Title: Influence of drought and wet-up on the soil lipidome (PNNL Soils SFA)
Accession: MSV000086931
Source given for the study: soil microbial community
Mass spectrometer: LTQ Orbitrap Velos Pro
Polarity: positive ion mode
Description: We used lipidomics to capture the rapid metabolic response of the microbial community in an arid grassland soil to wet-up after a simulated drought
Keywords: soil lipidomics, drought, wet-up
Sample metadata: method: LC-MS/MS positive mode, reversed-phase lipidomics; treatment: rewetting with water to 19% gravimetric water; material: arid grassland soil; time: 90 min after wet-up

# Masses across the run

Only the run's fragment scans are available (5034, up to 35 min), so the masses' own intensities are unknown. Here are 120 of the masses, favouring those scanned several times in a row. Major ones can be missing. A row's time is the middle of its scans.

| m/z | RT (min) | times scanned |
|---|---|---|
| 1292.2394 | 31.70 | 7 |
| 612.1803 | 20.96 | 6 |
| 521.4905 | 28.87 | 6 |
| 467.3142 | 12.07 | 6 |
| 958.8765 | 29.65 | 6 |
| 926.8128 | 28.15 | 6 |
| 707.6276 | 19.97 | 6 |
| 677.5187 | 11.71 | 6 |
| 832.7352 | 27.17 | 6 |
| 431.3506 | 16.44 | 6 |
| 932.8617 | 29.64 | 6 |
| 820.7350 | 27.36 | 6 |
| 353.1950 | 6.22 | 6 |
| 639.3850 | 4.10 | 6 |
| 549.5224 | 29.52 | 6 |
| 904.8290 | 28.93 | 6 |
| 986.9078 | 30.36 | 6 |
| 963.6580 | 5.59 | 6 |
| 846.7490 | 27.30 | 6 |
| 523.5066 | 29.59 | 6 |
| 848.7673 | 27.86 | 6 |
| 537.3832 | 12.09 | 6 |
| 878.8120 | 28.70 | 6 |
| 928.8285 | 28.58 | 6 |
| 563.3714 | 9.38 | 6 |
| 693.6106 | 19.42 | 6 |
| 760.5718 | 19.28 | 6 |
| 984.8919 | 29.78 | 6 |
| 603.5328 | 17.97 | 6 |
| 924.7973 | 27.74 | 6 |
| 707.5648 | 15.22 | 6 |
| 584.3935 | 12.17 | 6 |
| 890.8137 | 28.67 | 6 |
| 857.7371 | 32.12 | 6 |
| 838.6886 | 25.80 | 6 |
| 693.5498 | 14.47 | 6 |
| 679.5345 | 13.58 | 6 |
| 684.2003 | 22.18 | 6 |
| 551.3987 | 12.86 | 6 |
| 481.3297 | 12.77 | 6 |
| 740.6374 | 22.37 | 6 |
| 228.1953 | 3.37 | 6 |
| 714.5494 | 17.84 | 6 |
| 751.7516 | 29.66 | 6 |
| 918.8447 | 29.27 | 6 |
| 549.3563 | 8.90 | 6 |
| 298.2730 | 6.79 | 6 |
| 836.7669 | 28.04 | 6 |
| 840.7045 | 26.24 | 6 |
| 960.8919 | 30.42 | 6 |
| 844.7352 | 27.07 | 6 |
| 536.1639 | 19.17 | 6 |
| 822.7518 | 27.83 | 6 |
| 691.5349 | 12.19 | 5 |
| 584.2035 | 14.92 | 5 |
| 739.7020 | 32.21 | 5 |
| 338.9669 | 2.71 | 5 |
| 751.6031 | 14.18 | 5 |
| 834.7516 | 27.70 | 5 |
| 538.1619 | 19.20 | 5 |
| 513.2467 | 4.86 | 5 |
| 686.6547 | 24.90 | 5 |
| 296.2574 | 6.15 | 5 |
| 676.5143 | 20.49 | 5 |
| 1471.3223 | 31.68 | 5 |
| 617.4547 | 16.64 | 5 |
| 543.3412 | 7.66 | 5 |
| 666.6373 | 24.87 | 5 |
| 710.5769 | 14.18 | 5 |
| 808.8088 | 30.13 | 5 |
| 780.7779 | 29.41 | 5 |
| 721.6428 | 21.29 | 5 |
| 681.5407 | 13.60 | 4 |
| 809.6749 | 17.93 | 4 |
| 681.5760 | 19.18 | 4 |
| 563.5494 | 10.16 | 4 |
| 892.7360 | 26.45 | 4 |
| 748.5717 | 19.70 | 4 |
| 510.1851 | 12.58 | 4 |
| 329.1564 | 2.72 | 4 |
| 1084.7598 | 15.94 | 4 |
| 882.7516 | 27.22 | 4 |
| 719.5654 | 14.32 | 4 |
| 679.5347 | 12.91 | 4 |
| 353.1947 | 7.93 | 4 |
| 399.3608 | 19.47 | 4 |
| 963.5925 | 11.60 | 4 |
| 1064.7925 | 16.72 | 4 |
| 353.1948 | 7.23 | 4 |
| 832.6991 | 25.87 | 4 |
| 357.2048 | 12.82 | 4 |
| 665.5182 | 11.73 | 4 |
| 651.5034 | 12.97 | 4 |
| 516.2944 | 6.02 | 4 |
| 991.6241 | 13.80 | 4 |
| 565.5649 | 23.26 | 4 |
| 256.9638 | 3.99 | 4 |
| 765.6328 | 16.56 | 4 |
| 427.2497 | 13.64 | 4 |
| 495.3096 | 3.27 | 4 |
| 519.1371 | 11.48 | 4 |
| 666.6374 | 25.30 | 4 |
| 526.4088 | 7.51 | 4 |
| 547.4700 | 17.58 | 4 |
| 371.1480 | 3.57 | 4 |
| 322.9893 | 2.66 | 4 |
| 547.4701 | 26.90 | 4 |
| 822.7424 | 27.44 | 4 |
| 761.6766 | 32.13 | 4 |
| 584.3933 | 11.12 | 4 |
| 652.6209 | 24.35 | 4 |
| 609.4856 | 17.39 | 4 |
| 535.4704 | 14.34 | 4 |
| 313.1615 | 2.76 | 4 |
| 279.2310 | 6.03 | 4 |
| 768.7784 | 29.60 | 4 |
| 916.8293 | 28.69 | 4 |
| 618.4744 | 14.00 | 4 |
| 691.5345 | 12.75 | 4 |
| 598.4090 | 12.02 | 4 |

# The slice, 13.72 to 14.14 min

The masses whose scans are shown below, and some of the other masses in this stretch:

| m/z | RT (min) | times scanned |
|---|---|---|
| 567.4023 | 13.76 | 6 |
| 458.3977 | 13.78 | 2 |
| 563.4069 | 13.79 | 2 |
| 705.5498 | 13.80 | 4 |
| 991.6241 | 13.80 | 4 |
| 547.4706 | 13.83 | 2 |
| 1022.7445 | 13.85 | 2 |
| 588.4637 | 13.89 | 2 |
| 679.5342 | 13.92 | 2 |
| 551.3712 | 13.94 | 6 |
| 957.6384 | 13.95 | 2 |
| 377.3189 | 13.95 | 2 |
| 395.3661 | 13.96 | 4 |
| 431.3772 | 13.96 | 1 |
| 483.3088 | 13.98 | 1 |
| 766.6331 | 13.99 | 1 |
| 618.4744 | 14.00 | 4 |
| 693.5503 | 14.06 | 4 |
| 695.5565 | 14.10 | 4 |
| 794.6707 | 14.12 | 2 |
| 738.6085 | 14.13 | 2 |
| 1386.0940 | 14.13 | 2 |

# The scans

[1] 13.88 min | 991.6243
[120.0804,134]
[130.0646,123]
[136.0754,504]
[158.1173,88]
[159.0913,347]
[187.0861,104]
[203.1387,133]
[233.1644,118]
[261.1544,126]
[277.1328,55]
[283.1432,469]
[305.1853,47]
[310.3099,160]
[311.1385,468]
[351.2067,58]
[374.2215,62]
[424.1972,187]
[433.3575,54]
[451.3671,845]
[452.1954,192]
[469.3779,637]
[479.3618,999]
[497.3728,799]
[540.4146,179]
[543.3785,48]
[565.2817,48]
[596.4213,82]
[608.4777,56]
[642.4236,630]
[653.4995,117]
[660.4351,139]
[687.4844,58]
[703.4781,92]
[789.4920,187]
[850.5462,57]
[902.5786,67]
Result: Fragments with one fitting formula: 159.0913 C10H11N2+, 158.1173 C8H16NO2+, 136.0754 C8H10NO+, 130.0646 C9H8N+, 120.0804 C8H10N+.

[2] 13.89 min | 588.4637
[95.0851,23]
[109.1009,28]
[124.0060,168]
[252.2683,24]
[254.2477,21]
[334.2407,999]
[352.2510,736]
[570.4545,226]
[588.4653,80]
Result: Mass differences fit H2O to 570.4545. Fragment formulas: 570.4545 C33H64NO4S+, 352.2510 C17H38NO4S+, 334.2407 C17H36NO3S+, 124.0060 C2H6NO3S+. [M+H]+ of C33H65NO5S; a weak lead is CCCCCCC=CCCCCCCCC(=O)NC(CS(=O)(=O)O)C(O)CCCCCCCCCCCCCC or something close to it. Likely class: Fatty Acyls.

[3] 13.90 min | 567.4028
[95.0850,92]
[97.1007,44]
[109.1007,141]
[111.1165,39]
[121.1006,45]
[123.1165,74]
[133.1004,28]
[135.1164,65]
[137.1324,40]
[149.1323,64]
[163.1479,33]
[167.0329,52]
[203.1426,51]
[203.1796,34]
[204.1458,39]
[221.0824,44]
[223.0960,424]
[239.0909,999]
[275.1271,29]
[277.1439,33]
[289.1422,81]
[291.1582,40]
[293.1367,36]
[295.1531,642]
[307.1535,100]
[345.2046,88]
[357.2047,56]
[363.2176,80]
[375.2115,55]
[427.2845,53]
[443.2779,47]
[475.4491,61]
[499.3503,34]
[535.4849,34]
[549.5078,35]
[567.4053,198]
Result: [M+H]+ of C36H54O5; a weak lead is Furoadhyperforin B, CCC(C)C(=O)C12C(=O)C3=C(OC(C(C)(C)O)C3)C(CC=C(C)C)(CC(CC=C(C)C)C1(C)CCC=C(C)C)C2=O or something close to it. Likely class: Prenol lipids.

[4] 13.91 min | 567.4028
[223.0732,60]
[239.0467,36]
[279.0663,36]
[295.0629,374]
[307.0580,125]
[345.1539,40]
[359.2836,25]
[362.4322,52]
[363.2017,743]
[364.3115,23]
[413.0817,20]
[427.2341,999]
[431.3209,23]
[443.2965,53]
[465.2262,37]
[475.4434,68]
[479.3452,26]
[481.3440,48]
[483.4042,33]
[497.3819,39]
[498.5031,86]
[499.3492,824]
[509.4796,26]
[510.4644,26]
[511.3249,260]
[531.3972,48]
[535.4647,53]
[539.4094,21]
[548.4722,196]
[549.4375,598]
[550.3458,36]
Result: Ion formula C36H55O5+; adduct and structure open. A better scan would help confirm this. Some main peaks are unassigned, so the spectrum may be mixed.

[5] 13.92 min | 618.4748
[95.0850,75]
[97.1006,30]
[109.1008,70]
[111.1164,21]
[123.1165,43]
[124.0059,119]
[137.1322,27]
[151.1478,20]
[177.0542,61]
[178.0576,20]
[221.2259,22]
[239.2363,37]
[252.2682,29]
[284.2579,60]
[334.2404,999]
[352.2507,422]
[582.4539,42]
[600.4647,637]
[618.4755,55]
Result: Mass differences fit H2O to 600.4647. Fragment formulas: 600.4647 C34H66NO5S+, 334.2404 C17H36NO3S+. [M+H]+ of C34H67NO6S; a weak lead is CCCCCCCCCCCC=CCCCCCCC(O)C(=O)NC(CS(=O)(=O)O)C(O)CCCCCCCCCC or something close to it. Likely class: Fatty Acyls.

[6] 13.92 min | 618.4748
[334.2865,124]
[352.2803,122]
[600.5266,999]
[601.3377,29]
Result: Ion formula C34H68NO6S+; adduct and structure open. A better scan would help confirm this. Some main peaks are unassigned, so the spectrum may be mixed.

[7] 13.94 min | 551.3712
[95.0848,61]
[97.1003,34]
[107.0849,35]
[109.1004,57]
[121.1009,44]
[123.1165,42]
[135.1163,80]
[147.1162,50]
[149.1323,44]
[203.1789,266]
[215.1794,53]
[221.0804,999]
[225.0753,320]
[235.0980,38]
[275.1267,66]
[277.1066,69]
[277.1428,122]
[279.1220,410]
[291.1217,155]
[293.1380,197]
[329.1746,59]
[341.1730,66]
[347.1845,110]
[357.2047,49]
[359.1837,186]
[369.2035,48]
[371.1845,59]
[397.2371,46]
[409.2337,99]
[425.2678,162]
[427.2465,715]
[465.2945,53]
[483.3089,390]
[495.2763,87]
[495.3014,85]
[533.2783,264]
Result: Mass differences fit C5H8 to 483.3089. Best ion formula, uncertain: C35H51O5+. Likely class: Prenol lipids.
Ranked candidates for C35H50O5 [M+H]+:
0.06 CC(C)=CCCC1(C)C(CC=C(C)C)CC2(CC=C(C)C)C(=O)C1(C(=O)C(C)C)C(=O)C1=C2OC(C)(C)C2OC12 (in silico)
0.04 CC(C)=CCCC(C)=CCC12CC3C(C4OC4(C)C)C(CC=C(C)C)(C1=O)C(=O)C(C(=O)C(C)C)(C2=O)C3(C)C
0.90 none of these

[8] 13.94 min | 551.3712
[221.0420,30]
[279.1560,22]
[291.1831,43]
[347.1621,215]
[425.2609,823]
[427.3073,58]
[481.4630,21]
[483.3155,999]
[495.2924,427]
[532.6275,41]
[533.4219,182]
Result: Best ion formula, uncertain: C35H51O5+. A better scan would help confirm this. Some main peaks are unassigned, so the spectrum may be mixed.

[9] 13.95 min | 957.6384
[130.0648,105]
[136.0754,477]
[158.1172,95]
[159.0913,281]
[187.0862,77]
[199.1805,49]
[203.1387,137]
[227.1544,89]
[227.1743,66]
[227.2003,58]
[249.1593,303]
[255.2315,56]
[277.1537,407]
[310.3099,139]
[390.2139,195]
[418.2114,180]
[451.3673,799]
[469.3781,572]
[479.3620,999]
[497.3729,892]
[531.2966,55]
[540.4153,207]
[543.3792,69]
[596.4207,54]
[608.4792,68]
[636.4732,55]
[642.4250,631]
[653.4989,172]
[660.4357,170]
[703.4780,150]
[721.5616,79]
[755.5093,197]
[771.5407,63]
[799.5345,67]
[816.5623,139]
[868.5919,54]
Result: Fragments with one fitting formula: 159.0913 C10H11N2+, 158.1172 C8H16NO2+, 136.0754 C8H10NO+, 130.0648 C9H8N+.

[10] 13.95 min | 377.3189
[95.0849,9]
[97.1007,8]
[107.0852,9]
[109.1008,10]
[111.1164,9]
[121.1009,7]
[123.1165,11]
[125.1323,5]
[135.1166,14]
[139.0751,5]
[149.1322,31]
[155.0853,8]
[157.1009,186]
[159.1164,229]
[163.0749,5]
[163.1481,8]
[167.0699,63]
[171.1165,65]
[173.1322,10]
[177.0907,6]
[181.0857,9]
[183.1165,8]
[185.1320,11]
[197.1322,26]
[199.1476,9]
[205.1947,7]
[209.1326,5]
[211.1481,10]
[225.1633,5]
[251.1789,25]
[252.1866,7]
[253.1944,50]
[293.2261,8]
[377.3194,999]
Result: Ion formula C28H41+; adduct and structure open.
Ranked candidates for C28H44O2 [M+H-2H2O]+:
0.06 CC1=C(C=CC2=CCCC3(C)C2CCC3C(C)C=CC(C)C(C)C)CC(O)CC1O
0.05 CC(C)C(C)C=CC(C)C1CCC2C3=C(CCC21C)C1(C)CCC(O)CC1(O)C=C3 (in silico)
0.89 none of these

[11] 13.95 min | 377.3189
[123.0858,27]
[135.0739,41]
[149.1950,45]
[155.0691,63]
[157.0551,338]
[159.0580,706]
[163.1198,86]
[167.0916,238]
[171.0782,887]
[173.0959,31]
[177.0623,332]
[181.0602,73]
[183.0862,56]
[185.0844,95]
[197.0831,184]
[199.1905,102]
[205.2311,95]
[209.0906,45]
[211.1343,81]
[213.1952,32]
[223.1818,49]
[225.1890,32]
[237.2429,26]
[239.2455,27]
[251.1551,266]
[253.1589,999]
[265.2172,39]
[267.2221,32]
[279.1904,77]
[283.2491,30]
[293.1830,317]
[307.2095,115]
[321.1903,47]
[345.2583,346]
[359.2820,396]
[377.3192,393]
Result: Ion formula C28H41+; adduct and structure open. A better scan would help confirm this. Some main peaks are unassigned, so the spectrum may be mixed.

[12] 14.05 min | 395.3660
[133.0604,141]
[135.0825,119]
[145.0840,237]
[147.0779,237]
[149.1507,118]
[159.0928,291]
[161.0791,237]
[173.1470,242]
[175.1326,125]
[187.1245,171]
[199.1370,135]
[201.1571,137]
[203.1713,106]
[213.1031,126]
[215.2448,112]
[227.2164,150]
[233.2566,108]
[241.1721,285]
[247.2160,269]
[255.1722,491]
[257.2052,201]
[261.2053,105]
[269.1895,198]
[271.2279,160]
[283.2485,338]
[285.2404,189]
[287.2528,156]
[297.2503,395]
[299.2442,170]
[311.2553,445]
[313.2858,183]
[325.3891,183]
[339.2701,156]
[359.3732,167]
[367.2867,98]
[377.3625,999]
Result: Best ion formula, uncertain: C29H47+. A better scan would help confirm this. Some main peaks are unassigned, so the spectrum may be mixed.

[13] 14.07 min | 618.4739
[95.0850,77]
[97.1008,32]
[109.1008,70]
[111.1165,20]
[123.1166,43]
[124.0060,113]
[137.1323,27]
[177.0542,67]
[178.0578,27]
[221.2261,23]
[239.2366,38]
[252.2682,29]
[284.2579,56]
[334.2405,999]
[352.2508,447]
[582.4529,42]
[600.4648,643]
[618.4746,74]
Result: Mass differences fit H2O to 600.4648. Peaks explained: 600.4648 C34H66NO5S+, 352.2508 C17H38NO4S+, 334.2405 C17H36NO3S+, 124.0060 C2H6NO3S+. [M+H]+ of C34H67NO6S; a weak lead is CCCCCCCCCCCC=CCCCCCCC(O)C(=O)NC(CS(=O)(=O)O)C(O)CCCCCCCCCC or something close to it.

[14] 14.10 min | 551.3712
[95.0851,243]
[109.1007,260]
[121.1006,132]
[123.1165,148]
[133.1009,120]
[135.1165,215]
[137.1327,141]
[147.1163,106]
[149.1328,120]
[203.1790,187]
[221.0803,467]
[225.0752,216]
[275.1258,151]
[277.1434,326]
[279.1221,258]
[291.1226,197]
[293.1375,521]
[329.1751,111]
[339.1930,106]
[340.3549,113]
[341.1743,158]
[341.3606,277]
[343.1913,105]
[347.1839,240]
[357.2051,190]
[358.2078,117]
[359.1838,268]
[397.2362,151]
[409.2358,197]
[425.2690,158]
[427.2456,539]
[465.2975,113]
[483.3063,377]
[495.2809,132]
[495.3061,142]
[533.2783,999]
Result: Best ion formula, uncertain: C35H51O5+. Likely class: Prenol lipids.
Ranked candidates for C35H50O5 [M+H]+:
0.06 CC(C)=CCCC1(C)C(CC=C(C)C)CC2(CC=C(C)C)C(=O)C1(C(=O)C(C)C)C(=O)C1=C2OC(C)(C)C2OC12 (in silico)
0.04 CC(C)=CCCC(C)=CCC12CC3C(C4OC4(C)C)C(CC=C(C)C)(C1=O)C(=O)C(C(=O)C(C)C)(C2=O)C3(C)C
0.90 none of these

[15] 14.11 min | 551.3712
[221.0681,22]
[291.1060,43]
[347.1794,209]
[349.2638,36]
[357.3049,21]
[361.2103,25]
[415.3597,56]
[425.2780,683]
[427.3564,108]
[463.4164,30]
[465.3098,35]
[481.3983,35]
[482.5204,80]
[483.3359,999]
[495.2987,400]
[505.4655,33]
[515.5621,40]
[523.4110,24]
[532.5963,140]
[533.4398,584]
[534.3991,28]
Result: Best ion formula, uncertain: C35H51O5+. A better scan would help confirm this. Some main peaks are unassigned, so the spectrum may be mixed.

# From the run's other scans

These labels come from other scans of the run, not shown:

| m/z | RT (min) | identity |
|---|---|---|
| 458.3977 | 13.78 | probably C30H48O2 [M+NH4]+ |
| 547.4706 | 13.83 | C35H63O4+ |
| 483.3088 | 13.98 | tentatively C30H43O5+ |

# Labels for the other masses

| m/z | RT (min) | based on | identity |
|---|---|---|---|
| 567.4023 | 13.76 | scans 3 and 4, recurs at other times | tentatively Furoadhyperforin B or an isomer, C36H54O5 [M+H]+ (perhaps background, or a peak's tail) |
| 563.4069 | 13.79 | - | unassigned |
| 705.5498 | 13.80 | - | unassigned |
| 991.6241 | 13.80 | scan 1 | unassigned |
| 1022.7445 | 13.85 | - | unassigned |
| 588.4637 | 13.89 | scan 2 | tentatively CCCCCCC=CCCCCCCCC(=O)NC(CS(=O)(=O)O)C(O)CCCCCCCCCCCCCC or an isomer, C33H65NO5S [M+H]+ |
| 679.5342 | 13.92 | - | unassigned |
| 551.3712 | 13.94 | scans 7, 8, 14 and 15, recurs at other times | tentatively C35H51O5+ (perhaps background, or a peak's tail) |
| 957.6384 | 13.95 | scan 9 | unassigned |
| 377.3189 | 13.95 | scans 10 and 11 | C28H41+ |
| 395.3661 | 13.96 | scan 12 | tentatively C29H47+ (the spectrum may be mixed) |
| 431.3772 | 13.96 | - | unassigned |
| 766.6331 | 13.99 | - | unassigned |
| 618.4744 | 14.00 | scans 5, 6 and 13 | tentatively CCCCCCCCCCCC=CCCCCCCC(O)C(=O)NC(CS(=O)(=O)O)C(O)CCCCCCCCCC or an isomer, C34H67NO6S [M+H]+ |
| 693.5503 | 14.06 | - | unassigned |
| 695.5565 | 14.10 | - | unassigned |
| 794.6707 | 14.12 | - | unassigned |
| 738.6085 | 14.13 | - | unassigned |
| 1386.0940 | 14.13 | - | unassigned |